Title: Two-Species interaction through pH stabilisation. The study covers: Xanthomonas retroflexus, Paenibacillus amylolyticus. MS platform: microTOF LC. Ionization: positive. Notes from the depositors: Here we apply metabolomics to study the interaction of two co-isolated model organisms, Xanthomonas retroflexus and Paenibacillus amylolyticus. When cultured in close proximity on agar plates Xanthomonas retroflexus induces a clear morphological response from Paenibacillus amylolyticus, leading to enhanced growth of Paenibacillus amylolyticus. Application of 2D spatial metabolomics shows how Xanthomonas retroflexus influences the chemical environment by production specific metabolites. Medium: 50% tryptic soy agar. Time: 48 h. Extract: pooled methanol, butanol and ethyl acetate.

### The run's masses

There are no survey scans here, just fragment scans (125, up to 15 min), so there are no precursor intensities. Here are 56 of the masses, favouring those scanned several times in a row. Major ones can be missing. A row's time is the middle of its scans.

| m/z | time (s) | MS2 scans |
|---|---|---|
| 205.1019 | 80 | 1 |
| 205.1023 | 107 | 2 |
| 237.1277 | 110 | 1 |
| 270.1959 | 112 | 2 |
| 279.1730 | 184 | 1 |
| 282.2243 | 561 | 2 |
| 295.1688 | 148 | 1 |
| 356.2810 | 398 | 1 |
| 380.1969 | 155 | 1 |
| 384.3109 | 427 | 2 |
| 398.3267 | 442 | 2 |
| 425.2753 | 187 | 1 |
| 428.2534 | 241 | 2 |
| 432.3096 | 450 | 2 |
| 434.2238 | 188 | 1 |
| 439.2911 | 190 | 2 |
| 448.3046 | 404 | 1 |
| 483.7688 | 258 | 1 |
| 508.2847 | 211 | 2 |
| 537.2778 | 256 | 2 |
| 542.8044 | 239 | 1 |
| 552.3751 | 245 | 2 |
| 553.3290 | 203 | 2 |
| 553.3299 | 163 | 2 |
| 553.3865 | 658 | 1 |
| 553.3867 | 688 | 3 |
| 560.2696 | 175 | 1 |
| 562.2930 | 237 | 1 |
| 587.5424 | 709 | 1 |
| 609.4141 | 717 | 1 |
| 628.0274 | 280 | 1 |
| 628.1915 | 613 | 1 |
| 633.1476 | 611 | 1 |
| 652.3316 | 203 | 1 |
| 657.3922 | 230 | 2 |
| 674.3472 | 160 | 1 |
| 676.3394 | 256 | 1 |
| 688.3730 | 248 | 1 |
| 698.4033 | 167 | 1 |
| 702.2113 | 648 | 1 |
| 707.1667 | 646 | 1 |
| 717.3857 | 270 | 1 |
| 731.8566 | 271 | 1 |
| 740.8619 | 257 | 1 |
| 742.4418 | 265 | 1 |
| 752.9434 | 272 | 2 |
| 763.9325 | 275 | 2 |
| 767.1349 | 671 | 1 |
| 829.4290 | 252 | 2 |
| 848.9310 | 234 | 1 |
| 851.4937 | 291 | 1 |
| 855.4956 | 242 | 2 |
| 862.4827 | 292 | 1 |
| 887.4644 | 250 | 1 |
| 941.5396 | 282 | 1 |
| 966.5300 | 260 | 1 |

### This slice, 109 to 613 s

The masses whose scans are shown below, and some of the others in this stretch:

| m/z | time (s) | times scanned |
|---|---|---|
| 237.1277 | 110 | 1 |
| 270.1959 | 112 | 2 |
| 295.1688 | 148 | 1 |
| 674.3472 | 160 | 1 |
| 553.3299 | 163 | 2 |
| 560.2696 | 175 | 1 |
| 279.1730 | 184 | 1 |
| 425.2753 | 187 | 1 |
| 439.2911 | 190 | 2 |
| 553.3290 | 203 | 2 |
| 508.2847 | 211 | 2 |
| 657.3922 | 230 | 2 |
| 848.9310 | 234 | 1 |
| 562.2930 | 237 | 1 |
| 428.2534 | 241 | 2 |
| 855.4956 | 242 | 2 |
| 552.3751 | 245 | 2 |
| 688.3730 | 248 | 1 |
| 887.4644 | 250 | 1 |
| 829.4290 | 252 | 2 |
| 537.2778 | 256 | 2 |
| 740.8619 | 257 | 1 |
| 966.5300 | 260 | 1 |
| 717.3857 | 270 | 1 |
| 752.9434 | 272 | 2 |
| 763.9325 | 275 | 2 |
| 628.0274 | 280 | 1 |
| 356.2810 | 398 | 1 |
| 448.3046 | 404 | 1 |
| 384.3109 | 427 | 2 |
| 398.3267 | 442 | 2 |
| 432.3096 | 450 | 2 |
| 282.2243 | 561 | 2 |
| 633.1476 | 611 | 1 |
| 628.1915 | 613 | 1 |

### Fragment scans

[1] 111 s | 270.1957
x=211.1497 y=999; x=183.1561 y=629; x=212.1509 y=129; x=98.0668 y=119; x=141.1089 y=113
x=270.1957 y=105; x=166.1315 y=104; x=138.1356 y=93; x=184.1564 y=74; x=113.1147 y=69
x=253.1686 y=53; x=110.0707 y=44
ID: Tentative composition C12H24N5O2+. A better scan would help confirm this. Some main peaks are unassigned, so the spectrum may be mixed.

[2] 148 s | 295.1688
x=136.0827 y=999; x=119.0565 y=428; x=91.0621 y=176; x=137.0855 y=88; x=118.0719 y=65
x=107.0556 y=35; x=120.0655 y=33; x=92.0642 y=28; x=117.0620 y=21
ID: Tentative composition C15H23N2O4+. A better scan would help confirm this.

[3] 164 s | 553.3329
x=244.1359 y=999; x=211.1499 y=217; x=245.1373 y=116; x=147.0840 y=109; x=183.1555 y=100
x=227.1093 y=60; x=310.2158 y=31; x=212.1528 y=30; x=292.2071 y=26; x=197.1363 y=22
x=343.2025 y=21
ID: Tentative composition C26H45N6O7+.
Peak assignments: 211.1499 C16H19+ | 244.1359 C15H18NO2+
Structure candidates for C26H44N6O7 [M+H]+, most likely first: 22% CC(C)CC(N)C(=O)N1CCCC1C(=O)NC(C(=O)N1CCCC1C(=O)NC(CCC(N)=O)C(=O)O)C(C)C | 78% not listed

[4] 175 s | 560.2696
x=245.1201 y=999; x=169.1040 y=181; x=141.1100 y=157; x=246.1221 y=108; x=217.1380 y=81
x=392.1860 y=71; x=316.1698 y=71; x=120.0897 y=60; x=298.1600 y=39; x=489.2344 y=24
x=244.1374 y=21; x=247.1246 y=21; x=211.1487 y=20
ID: [M+H]+ of C27H37N5O8; a weak lead is CC(N)C(=O)N1CCCC1C(=O)NC(Cc1ccccc1)C(=O)N1CCCC1C(=O)NC(CCC(=O)O)C(=O)O or something close to it. A better scan would help confirm this.
Peak assignments: 169.1040 C13H13+ | 245.1201 C15H17O3+

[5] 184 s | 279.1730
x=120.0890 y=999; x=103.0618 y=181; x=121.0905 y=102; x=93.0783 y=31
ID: Tentative composition C15H23N2O3+. A better scan would help confirm this.

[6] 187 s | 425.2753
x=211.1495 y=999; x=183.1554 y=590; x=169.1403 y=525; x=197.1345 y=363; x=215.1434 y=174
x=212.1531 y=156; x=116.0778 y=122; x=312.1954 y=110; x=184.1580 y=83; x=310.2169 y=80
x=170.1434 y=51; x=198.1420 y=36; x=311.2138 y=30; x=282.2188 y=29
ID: Ion C21H37N4O5+, likely [M+H]+ of C21H36N4O5; structure open. A better scan would help confirm this.
Peak assignments: 197.1345 C15H17+ | 211.1495 C16H19+ | 215.1434 C15H19O+
Structure candidates for C21H36N4O5 [M+H]+, most likely first: 10% CC(C)CC(N)C(=O)N1CCCC1C(=O)NC(C(=O)N1CCCC1C(=O)O)C(C)C (in silico) | 3% CCC(C)C(N)C(=O)N1CCCC1C(=O)NC(C(=O)N1CCCC1C(=O)O)C(C)C (in silico) | 87% not listed

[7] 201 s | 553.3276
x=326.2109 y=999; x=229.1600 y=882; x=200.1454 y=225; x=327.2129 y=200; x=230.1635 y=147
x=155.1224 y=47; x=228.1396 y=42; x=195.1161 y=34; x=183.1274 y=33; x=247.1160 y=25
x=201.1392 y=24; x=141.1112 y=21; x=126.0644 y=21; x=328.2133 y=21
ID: [M+H]+ of C26H44N6O7; a weak lead is CCC(C)C(NC(=O)C(N)CC(N)=O)C(=O)N1CCCC1C(=O)N1CCCC1C(=O)NC(CC(C)C)C(=O)O or something close to it. Class: Polypeptides.
Peak assignments: 200.1454 C14H18N+ | 228.1396 C15H18NO+ | 229.1600 C16H21O+
Structure candidates for C26H44N6O7 [M+H]+, most likely first: 8% CCC(C)C(NC(=O)C(N)CC(N)=O)C(=O)N1CCCC1C(=O)N1CCCC1C(=O)NC(CC(C)C)C(=O)O | 7% CC(C)CC(NC(=O)C1CCCN1C(=O)C1CCCN1C(=O)C(NC(=O)C(N)CCC(N)=O)C(C)C)C(=O)O (in silico) | 4% CCC(C)C(NC(=O)C1CCCN1C(=O)C1CCCN1C(=O)C(NC(=O)C(N)CC(N)=O)C(C)CC)C(=O)O (in silico) | 81% not listed

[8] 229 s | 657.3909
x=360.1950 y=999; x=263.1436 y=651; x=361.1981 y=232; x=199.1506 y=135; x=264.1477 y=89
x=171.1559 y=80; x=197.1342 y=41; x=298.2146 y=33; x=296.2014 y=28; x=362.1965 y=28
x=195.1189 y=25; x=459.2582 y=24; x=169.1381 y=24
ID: [M+H]+ of C34H52N6O7; probably CC(C)C(N)C(=O)NC(C(=O)NC(C(=O)N1CCCC1C(=O)N1CCCC1C(=O)NC(Cc1ccccc1)C(=O)O)C(C)C)C(C)C or a near isomer.
Peak assignments: 197.1342 C15H17+ | 199.1506 C15H19+ | 263.1436 C19H19O+

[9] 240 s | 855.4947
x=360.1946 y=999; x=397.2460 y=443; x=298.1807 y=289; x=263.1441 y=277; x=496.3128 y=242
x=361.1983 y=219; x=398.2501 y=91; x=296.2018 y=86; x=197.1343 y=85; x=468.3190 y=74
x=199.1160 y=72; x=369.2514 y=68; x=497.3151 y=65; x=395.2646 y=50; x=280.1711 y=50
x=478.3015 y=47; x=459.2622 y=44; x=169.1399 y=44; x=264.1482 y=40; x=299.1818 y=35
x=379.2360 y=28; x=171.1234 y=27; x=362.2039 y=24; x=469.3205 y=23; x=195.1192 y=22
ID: Ion C43H67N8O10+, likely [M+H]+ of C43H66N8O10; structure open.
Peak assignments: 197.1343 C15H17+ | 263.1441 C19H19O+
Structure candidates for C43H66N8O10 [M+H]+, most likely first: 16% CC(C)C(NC(=O)C(NC(=O)C1CCCN1C(=O)C(N)C(C)O)C(C)C)C(=O)NC(C(=O)N1CCCC1C(=O)N1CCCC1C(=O)NC(Cc1ccccc1)C(=O)O)C(C)C | 84% not listed

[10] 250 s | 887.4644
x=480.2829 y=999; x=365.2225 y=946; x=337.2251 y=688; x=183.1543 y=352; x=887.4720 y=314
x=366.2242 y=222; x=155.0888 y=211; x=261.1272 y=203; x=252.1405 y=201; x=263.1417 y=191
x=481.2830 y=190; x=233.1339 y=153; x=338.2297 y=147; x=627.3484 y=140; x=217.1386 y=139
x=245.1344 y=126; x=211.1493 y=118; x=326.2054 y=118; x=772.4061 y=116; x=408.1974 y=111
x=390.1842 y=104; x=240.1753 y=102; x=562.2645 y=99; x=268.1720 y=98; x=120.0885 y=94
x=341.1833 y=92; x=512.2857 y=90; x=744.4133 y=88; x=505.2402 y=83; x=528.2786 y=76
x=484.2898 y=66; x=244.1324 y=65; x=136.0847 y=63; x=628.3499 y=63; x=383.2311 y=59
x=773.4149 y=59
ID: Ion C46H63N8O10+, likely [M+H]+ of C46H62N8O10; structure open. A better scan would help confirm this.
Peak assignments: 211.1493 C16H19+ | 233.1339 C18H17+ | 240.1753 C17H22N+ | 887.4720 precursor
Structure candidates for C46H62N8O10 [M+H]+, most likely first: 26% CCC(C)C(NC(=O)C1CCCN1C(=O)CNC(=O)C1CCCN1C(=O)C(Cc1ccccc1)NC(=O)C1CCCN1C(=O)C(N)Cc1ccc(O)cc1)C(=O)N1CCCC1C(=O)O | 74% not listed

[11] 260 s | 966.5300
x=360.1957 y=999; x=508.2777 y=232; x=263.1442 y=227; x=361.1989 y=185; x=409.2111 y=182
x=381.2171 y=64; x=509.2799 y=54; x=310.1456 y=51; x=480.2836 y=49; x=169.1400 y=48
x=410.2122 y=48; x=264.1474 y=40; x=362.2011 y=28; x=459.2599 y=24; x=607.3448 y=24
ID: Tentative composition C48H72N9O12+. A better scan would help confirm this.
Peak assignments: 263.1442 C19H19O+

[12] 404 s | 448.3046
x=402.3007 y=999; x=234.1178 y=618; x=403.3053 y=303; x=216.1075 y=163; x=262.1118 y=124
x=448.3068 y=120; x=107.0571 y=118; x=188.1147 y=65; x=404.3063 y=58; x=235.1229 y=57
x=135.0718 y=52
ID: Tentative composition C26H42NO5+. A better scan would help confirm this.
Peak assignments: 262.1118 C14H16NO4+ | 402.3007 C25H40NO3+ | 448.3068 precursor

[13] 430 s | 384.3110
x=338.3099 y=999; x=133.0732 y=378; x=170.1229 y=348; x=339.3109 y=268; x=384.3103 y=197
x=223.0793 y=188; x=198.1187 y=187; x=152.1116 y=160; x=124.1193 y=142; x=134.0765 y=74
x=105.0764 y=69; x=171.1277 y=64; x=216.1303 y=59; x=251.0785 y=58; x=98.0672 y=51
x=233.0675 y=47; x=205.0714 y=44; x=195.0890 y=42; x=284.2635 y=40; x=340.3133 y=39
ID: Tentative composition C22H42NO4+.
Peak assignments: 338.3099 C21H40NO2+ | 384.3103 precursor

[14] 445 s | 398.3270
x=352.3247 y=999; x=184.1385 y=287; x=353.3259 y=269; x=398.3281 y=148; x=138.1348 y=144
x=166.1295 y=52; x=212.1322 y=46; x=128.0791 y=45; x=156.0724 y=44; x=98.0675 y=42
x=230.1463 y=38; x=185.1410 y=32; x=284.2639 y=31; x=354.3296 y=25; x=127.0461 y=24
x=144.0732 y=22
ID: Tentative composition C23H44NO4+.
Peak assignments: 352.3247 C22H42NO2+ | 398.3281 precursor

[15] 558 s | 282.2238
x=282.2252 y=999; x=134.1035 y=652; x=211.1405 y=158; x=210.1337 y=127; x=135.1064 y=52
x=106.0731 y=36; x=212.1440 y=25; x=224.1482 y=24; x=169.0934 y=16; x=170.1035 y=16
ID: Ion formula C20H28N+; adduct and structure open. A better scan would help confirm this.

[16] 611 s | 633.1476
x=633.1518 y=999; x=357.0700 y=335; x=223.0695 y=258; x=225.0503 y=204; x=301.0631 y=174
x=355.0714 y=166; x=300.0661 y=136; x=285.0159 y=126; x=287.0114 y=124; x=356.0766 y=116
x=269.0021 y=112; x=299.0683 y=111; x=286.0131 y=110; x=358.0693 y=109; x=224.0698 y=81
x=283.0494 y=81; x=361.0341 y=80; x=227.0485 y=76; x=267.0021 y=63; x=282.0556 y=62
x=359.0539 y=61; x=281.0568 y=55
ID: Tentative composition C27H30NaO16+. This ion alone may not settle the call.
Peak assignments: 267.0021 C7H7O11+ | 281.0568 C18H10NaO2+ | 283.0494 C12H11O8+ | 299.0683 C18H12NaO3+ | 359.0539 C19H12NaO6+ | 361.0341 C18H10NaO7+ | 633.1518 precursor

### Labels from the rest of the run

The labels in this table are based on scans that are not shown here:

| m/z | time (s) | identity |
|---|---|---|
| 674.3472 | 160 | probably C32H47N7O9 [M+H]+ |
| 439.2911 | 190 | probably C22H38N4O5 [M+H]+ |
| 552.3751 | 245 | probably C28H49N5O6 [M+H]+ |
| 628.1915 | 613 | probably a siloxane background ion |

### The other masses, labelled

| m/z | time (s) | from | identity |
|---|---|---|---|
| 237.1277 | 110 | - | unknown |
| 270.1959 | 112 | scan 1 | tentatively C12H24N5O2+ (the spectrum may be mixed) |
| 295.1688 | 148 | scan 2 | tentatively C15H23N2O4+ |
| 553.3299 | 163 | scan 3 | tentatively C26H45N6O7+ |
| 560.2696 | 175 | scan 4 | tentatively CC(N)C(=O)N1CCCC1C(=O)NC(Cc1ccccc1)C(=O)N1CCCC1C(=O)NC(CCC(=O)O)C(=O)O or an isomer, C27H37N5O8 [M+H]+ |
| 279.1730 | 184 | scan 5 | tentatively C15H23N2O3+ |
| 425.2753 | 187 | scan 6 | probably C21H36N4O5 [M+H]+ |
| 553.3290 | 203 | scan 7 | tentatively CCC(C)C(NC(=O)C(N)CC(N)=O)C(=O)N1CCCC1C(=O)N1CCCC1C(=O)NC(CC(C)C)C(=O)O or an isomer, C26H44N6O7 [M+H]+ |
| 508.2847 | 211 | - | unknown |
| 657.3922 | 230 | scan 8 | likely CC(C)C(N)C(=O)NC(C(=O)NC(C(=O)N1CCCC1C(=O)N1CCCC1C(=O)NC(Cc1ccccc1)C(=O)O)C(C)C)C(C)C or an isomer, C34H52N6O7 [M+H]+ |
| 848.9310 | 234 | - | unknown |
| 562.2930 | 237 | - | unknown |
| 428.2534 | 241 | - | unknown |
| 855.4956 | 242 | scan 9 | probably C43H66N8O10 [M+H]+ |
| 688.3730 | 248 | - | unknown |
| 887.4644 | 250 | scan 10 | probably C46H62N8O10 [M+H]+ |
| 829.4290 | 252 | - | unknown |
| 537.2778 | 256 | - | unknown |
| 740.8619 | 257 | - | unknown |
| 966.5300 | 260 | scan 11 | tentatively C48H72N9O12+ |
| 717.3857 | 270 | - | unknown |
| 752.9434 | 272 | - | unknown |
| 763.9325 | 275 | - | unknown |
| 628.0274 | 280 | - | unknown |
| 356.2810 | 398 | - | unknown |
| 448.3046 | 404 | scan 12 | tentatively C26H42NO5+ |
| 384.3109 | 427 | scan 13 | tentatively C22H42NO4+ |
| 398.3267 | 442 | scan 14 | tentatively C23H44NO4+ |
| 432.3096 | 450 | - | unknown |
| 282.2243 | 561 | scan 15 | probably C20H28N+ |
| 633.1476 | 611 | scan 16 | tentatively C27H30NaO16+ |